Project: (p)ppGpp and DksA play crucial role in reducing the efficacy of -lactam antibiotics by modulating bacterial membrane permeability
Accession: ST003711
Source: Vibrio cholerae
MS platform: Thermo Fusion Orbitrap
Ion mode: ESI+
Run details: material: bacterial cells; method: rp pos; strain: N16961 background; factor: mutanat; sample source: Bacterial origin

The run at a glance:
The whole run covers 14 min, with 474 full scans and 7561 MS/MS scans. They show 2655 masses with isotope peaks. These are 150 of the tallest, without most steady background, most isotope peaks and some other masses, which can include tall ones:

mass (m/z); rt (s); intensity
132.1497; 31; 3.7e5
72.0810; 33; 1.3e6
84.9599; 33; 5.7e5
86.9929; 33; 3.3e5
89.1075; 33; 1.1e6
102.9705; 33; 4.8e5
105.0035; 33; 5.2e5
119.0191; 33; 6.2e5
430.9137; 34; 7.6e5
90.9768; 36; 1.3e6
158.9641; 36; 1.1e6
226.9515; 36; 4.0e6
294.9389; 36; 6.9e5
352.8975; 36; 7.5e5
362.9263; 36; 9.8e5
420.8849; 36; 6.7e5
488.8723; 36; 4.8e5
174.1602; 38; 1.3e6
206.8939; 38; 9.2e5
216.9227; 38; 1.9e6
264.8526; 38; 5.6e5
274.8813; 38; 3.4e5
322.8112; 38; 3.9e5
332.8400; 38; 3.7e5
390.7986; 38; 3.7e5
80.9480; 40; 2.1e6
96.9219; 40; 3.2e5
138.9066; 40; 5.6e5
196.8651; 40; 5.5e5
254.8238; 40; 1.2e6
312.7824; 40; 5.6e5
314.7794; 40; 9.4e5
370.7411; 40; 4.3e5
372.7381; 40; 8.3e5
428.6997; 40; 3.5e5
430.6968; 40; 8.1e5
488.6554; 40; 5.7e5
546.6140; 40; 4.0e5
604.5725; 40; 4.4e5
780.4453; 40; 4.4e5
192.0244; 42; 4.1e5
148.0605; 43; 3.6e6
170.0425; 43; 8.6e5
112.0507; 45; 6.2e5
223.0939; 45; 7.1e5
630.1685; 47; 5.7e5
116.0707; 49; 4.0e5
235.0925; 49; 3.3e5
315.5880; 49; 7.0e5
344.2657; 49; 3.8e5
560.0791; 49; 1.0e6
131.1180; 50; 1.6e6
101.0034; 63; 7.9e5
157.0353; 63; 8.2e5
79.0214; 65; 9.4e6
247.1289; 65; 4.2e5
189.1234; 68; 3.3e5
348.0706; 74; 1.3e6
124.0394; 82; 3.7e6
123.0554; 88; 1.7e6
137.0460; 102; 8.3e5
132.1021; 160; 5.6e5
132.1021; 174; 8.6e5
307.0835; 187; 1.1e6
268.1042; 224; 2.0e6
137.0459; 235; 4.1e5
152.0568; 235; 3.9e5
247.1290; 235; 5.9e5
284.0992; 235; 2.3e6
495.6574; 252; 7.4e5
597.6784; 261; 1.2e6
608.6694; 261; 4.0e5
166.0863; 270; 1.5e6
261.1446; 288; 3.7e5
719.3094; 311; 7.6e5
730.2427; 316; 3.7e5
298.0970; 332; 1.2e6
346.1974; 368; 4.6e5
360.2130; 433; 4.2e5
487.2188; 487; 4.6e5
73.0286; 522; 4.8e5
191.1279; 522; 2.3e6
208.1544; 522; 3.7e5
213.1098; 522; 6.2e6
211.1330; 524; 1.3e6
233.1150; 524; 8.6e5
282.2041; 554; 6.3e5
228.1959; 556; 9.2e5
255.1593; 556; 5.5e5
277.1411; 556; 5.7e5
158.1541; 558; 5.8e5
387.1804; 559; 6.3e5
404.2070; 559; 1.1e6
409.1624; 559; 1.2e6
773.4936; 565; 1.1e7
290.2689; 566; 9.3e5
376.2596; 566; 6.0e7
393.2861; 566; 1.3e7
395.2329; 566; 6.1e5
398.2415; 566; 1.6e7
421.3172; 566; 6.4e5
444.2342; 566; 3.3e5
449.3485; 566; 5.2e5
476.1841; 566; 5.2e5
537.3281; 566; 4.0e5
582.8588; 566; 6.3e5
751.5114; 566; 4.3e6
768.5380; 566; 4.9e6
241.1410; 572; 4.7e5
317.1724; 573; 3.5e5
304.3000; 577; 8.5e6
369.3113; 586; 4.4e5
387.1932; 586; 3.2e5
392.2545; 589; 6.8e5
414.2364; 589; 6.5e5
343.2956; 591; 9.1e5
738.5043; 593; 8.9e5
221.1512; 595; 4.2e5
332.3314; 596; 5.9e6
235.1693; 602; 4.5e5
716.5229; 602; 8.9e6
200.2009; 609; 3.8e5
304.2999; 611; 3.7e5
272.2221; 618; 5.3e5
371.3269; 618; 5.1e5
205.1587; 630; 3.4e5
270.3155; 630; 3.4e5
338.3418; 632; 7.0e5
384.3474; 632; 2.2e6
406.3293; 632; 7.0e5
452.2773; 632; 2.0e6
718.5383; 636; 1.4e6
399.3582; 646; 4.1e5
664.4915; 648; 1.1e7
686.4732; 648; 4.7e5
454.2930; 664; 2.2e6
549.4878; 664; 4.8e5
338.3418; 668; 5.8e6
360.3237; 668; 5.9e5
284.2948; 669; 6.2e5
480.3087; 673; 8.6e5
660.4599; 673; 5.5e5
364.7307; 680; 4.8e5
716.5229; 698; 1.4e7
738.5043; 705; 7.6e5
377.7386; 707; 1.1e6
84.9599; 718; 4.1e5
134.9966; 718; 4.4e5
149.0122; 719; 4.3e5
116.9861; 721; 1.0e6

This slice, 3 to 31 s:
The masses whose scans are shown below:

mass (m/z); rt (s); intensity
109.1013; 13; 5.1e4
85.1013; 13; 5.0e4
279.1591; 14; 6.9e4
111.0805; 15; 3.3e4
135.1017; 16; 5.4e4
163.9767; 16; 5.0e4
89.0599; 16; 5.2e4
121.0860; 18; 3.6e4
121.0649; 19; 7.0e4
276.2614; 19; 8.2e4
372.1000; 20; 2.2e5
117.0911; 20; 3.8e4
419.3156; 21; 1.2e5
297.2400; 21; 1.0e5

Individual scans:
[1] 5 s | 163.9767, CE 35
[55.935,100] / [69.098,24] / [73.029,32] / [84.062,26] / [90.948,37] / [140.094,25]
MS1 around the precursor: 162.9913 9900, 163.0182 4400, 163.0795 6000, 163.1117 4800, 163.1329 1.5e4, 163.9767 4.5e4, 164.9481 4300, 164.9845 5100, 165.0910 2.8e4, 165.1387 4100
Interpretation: Likely inorganic or metal-containing ion. A better scan would help confirm this.

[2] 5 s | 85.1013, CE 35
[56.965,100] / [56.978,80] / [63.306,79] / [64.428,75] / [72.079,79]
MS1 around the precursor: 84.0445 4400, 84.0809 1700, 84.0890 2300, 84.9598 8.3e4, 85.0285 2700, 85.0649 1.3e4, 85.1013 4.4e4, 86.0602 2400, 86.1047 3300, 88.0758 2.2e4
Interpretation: Best ion formula, uncertain: C6H13+. Much of the strong signal is not assigned to this ion. The spectrum may be mixed.

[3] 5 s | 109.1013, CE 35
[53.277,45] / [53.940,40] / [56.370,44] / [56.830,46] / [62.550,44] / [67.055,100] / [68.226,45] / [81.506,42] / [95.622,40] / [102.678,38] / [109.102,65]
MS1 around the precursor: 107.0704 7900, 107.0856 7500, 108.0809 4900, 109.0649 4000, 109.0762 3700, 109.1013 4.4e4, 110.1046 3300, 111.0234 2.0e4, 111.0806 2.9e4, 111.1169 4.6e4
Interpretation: Composition C8H13+; not identified further. A better scan would help confirm this. Much of the strong signal is not assigned to this ion.

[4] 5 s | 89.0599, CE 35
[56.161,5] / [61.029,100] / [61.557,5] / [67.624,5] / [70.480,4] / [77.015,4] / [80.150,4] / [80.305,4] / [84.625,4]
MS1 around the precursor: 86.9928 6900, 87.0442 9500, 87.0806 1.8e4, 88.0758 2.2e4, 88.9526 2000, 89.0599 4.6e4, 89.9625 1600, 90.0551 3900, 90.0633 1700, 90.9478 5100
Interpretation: [M+H]+ of C4H8O2; best candidate, uncertain: Ethyl acetate, CCOC(C)=O. A better scan would help confirm this.
Candidates for C4H8O2 [M+H]+, with the chance of each:
0.54 Ethyl acetate, CCOC(C)=O
0.10 Isopropyl formate, CC(C)OC=O
0.03 1,3-Dioxane, C1COCOC1
0.33 something else
Peaks:
61.029 = C2H5O2+ (loss of C2H4)

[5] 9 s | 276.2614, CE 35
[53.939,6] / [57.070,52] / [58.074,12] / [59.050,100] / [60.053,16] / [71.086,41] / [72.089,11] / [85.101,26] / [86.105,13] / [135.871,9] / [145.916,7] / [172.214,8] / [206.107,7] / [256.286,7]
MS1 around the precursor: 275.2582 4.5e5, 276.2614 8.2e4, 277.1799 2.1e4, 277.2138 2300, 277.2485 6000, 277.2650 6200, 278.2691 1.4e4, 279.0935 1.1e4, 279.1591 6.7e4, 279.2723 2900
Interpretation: C16H35O3+; most likely C16H34O3 as [M+H]+. No structure assigned. What was isolated is the M+1 isotope of that ion.

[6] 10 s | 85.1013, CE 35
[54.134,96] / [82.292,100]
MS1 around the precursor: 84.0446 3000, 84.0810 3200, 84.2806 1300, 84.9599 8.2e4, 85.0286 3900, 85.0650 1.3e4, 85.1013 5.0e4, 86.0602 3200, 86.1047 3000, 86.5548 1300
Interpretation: Best ion formula, uncertain: C6H13+. A better scan would help confirm this. Much of the strong signal is not assigned to this ion. The spectrum may be mixed.

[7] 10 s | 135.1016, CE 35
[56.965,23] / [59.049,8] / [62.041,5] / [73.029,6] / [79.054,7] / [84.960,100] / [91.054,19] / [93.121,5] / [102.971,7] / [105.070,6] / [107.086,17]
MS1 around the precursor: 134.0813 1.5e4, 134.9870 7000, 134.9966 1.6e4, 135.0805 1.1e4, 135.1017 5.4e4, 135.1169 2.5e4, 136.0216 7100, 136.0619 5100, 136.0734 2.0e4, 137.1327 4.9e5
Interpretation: Best ion formula, uncertain: C6H15O3+. Much of the strong signal is not assigned to this ion. The spectrum may be mixed.

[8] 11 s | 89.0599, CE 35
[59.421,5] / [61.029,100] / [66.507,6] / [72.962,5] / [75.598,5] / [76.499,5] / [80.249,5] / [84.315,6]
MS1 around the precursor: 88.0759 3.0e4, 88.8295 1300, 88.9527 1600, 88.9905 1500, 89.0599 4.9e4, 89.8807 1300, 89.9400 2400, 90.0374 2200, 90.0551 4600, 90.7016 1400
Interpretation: [M+H]+ of C4H8O2; best candidate, uncertain: Ethyl acetate, CCOC(C)=O. A better scan would help confirm this.
Candidates for C4H8O2 [M+H]+, with the chance of each:
0.54 Ethyl acetate, CCOC(C)=O
0.08 Isopropyl formate, CC(C)OC=O
0.38 something else
Peaks:
61.029 = C2H5O2+ (loss of C2H4)

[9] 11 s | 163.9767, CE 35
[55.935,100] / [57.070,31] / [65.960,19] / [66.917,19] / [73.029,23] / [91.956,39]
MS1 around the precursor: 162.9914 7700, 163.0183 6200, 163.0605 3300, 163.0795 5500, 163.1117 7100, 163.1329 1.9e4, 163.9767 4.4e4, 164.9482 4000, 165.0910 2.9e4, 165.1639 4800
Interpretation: Likely inorganic or metal-containing ion.

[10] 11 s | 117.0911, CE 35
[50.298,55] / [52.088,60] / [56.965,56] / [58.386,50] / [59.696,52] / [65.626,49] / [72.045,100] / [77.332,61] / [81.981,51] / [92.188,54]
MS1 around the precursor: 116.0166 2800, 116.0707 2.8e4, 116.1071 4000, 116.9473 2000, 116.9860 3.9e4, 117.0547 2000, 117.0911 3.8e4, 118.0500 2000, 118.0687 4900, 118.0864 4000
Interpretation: C6H13O2+; most likely C6H12O2 as [M+H]+. No structure assigned. Much of the strong signal is not assigned to this ion. The spectrum may be mixed.

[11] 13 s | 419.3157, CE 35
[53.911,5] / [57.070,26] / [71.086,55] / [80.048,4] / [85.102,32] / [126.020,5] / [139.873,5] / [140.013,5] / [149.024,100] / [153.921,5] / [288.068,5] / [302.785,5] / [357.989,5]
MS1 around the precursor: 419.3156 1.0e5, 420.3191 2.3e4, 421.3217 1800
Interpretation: Candidate ion formulas, none certain: C26H43O4+, score 0.85. If right, neutral C26H42O4, [M+H]+. Assuming C26H43O4+: assigned product ions: 149.024 C8H5O3+, 85.102 C6H13+, 71.086 C5H11+, 57.070 C4H9+.

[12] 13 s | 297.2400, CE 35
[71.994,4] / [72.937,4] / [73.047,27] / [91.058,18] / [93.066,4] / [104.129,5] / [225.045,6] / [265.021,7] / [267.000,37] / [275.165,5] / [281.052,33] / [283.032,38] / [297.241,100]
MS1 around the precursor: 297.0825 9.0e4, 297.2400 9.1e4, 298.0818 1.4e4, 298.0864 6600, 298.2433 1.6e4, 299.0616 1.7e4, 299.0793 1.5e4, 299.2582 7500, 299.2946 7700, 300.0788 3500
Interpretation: Composition C16H34NaO3+; not identified further. Another ion of the same compound would help confirm this. Much of the strong signal is not assigned to this ion. The spectrum may be mixed.

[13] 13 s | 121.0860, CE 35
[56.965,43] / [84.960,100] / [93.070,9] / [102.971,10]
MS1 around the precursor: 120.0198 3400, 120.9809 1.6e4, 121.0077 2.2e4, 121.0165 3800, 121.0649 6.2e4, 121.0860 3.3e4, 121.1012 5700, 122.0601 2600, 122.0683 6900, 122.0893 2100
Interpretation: Composition C5H13O3+; not identified further. Another ion of the same compound would help confirm this. Much of the strong signal is not assigned to this ion. The spectrum may be mixed.

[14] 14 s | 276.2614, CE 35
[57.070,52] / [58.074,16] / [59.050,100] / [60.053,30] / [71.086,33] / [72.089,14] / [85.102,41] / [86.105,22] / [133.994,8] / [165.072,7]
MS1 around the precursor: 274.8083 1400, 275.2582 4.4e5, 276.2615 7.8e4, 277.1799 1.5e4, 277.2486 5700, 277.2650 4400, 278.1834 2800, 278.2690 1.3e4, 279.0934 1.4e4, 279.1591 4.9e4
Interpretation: C16H35O3+; most likely C16H34O3 as [M+H]+. No structure assigned. What was isolated is the M+1 isotope of that ion.

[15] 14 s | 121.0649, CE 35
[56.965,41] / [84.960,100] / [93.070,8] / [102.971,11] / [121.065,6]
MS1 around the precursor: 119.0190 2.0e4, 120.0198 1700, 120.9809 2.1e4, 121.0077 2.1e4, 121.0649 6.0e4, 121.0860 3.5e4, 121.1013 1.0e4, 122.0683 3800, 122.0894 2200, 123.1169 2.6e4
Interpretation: Best ion formula, uncertain: C8H9O+. This spectrum alone may not be enough to confirm it. Much of the strong signal is not assigned to this ion. The spectrum may be mixed.

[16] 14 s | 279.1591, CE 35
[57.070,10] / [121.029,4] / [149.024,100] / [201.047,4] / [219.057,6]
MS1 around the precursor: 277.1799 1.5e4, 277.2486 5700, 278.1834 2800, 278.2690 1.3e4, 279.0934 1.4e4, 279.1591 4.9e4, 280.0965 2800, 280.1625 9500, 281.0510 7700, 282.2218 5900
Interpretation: [M+H]+ of C16H22O4; probably Dibutyl phthalate, CCCCOC(=O)c1ccccc1C(=O)OCCCC or a near isomer. Class: Benzene and substituted derivatives.
Peaks:
57.070 = C4H9+
121.029 = C7H5O2+
149.024 = C8H5O3+

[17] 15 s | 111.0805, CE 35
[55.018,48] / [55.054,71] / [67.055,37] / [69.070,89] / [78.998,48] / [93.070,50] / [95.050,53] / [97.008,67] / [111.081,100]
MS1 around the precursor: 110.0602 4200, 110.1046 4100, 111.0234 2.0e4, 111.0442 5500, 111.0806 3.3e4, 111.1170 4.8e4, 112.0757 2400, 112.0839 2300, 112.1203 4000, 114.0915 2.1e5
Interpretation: C7H11O+; most likely C7H10O as [M+H]+. No structure assigned. The spectrum may be mixed.
Peaks:
55.018 = C3H3O+ (loss of C4H8)
55.054 = C4H7+ (loss of C3H4O)
67.055 = C5H7+ (loss of C2H4O)
69.070 = C5H9+ (loss of C2H2O)
93.070 = C7H9+ (loss of H2O)
95.050 = C6H7O+ (loss of CH4)
111.081 = precursor

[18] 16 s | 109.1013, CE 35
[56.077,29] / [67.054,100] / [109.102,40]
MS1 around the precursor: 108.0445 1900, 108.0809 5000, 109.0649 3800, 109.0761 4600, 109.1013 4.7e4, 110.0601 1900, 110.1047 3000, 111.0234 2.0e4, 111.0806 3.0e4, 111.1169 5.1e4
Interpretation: Composition C8H13+; not identified further. A better scan would help confirm this.
Peaks:
67.054 = C5H7+ (loss of C3H6)
109.102 = precursor

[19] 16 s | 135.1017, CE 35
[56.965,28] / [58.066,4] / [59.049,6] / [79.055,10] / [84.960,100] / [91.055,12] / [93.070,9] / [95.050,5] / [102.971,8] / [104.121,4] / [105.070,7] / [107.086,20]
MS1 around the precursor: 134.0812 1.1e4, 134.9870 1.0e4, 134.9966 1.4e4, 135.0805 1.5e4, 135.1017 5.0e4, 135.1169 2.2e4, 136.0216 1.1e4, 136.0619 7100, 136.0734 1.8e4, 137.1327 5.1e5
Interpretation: Best ion formula, uncertain: C6H15O3+. Much of the strong signal is not assigned to this ion. The spectrum may be mixed.

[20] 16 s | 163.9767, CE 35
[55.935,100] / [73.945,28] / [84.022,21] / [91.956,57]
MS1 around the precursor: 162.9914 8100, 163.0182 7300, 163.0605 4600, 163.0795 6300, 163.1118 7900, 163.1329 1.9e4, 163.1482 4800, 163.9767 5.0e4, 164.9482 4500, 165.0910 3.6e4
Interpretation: Likely iron adduct ion: FeC3H8O4+.

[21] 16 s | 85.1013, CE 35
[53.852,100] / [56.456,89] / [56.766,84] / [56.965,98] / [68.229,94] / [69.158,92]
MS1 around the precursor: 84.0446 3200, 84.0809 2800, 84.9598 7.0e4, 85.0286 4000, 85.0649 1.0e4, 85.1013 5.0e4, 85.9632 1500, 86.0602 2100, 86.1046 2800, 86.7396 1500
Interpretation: Composition C6H13+; not identified further. A better scan would help confirm this. Much of the strong signal is not assigned to this ion. The spectrum may be mixed.

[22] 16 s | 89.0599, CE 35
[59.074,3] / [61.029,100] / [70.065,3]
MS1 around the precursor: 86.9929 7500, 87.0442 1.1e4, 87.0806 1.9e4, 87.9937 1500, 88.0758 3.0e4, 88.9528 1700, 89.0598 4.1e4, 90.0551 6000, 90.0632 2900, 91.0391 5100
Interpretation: C4H9O2+; most likely C4H8O2 as [M+H]+. No structure assigned.
Candidates for C4H8O2 [M+H]+, with the chance of each:
0.36 Ethyl acetate, CCOC(C)=O
0.09 Isopropyl formate, CC(C)OC=O
0.03 2-methyloxetan-2-ol, CC1(O)CCO1
0.52 something else
Peaks:
61.029 = C2H5O2+ (loss of C2H4)

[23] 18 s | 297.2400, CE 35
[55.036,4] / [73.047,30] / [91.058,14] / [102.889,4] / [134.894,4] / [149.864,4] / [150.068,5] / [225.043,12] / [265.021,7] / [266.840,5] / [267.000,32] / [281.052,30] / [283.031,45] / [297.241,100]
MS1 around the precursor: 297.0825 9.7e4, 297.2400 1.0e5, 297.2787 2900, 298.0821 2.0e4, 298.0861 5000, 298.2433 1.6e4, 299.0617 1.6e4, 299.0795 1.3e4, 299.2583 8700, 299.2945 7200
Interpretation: Composition C16H34NaO3+; not identified further. Another ion of the same compound would help confirm this. Much of the strong signal is not assigned to this ion. The spectrum may be mixed.

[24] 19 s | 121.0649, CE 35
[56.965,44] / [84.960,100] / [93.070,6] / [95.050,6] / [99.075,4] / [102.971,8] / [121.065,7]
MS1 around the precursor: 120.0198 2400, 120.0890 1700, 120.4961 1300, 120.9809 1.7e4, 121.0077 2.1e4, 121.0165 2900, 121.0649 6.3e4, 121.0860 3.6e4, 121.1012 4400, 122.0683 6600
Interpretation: Composition C8H9O+; not identified further. May be an in-source fragment. Much of the strong signal is not assigned to this ion. The spectrum may be mixed.

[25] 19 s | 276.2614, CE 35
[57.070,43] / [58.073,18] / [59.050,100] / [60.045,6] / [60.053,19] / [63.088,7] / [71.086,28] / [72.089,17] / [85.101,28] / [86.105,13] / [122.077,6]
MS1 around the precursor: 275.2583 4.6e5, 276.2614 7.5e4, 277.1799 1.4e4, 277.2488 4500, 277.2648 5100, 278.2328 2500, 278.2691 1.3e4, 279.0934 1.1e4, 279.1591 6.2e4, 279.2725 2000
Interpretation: C16H35O3+; most likely C16H34O3 as [M+H]+. No structure assigned. What was isolated is the M+1 isotope of that ion.

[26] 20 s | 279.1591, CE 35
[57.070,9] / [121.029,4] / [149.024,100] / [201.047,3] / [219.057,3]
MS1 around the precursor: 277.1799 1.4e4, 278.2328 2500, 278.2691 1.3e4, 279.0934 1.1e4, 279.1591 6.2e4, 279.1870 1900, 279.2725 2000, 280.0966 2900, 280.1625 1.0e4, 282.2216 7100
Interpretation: [M+H]+ of C16H22O4; probably Dibutyl phthalate, CCCCOC(=O)c1ccccc1C(=O)OCCCC or a near isomer. Class: Benzene and substituted derivatives.
Peaks:
57.070 = C4H9+
149.024 = C8H5O3+

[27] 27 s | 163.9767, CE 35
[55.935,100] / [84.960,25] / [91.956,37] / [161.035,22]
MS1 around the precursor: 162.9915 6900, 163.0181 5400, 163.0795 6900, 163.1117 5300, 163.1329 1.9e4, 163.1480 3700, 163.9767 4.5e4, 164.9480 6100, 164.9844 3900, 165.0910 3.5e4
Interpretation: Likely inorganic or metal-containing ion. A better scan would help confirm this.

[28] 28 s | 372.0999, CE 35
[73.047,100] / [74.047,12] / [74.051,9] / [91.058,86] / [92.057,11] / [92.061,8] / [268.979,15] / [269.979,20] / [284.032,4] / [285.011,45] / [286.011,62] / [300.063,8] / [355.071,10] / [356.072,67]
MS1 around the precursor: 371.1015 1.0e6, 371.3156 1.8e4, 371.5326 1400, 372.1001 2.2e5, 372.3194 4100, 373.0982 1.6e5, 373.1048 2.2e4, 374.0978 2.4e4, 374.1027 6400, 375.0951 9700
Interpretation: Likely metal adduct ion. A better scan would help confirm this.

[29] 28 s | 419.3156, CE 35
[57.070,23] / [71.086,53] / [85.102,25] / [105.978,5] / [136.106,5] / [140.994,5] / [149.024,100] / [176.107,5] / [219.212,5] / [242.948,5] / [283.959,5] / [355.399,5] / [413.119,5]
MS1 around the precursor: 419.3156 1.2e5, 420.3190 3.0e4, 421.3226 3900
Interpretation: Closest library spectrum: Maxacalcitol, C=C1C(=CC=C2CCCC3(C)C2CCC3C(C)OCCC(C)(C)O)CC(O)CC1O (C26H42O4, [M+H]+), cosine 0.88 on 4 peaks; too weak to name it. Candidate ion formulas, none certain: C26H43O4+, score 0.87. If right, neutral C26H42O4, [M+H]+. Assuming C26H43O4+: fragments: 219.212 C16H27+, 149.024 C8H5O3+, 85.102 C6H13+, 71.086 C5H11+, 57.070 C4H9+.

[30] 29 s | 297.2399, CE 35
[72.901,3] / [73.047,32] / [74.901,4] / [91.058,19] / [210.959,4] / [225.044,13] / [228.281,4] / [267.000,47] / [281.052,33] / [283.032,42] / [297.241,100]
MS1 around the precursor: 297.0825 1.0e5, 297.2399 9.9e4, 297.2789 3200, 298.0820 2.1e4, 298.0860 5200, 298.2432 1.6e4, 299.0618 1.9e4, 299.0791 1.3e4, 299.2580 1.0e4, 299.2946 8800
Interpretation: Composition C16H34NaO3+; not identified further. Another ion of the same compound would help confirm this. Much of the strong signal is not assigned to this ion. The spectrum may be mixed.

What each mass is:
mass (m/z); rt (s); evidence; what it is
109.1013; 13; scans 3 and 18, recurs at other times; probably C8H13+ (the spectrum may be mixed) (perhaps background, or a peak's tail)
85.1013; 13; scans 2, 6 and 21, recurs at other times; tentatively C6H13+ (the spectrum may be mixed) (perhaps background, or a peak's tail)
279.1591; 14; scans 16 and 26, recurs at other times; likely Dibutyl phthalate or an isomer, C16H22O4 [M+H]+, usually a lab contaminant (perhaps background, or a peak's tail)
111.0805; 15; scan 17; probably C7H10O [M+H]+ (the spectrum may be mixed)
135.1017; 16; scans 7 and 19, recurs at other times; tentatively C6H15O3+ (the spectrum may be mixed) (perhaps background, or a peak's tail)
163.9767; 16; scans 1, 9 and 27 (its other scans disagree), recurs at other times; probably an inorganic or metal-containing ion (perhaps background, or a peak's tail)
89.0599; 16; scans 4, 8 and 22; tentatively Ethyl acetate, C4H8O2 [M+H]+, usually a lab contaminant
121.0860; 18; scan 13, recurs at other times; probably C5H13O3+ (the spectrum may be mixed) (perhaps background, or a peak's tail)
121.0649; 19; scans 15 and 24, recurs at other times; tentatively C8H9O+ (the spectrum may be mixed) (perhaps background, or a peak's tail)
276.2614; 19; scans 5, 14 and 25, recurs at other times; perhaps an isotope peak of C16H35O3+ (perhaps background, or a peak's tail)
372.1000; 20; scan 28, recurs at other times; probably a metal adduct ion (perhaps background, or a peak's tail)
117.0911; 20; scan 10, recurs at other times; probably C6H12O2 [M+H]+ (the spectrum may be mixed) (perhaps background, or a peak's tail)
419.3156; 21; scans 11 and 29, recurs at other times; no label (perhaps background, or a peak's tail)
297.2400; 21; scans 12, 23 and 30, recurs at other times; probably C16H34NaO3+ (the spectrum may be mixed) (perhaps background, or a peak's tail)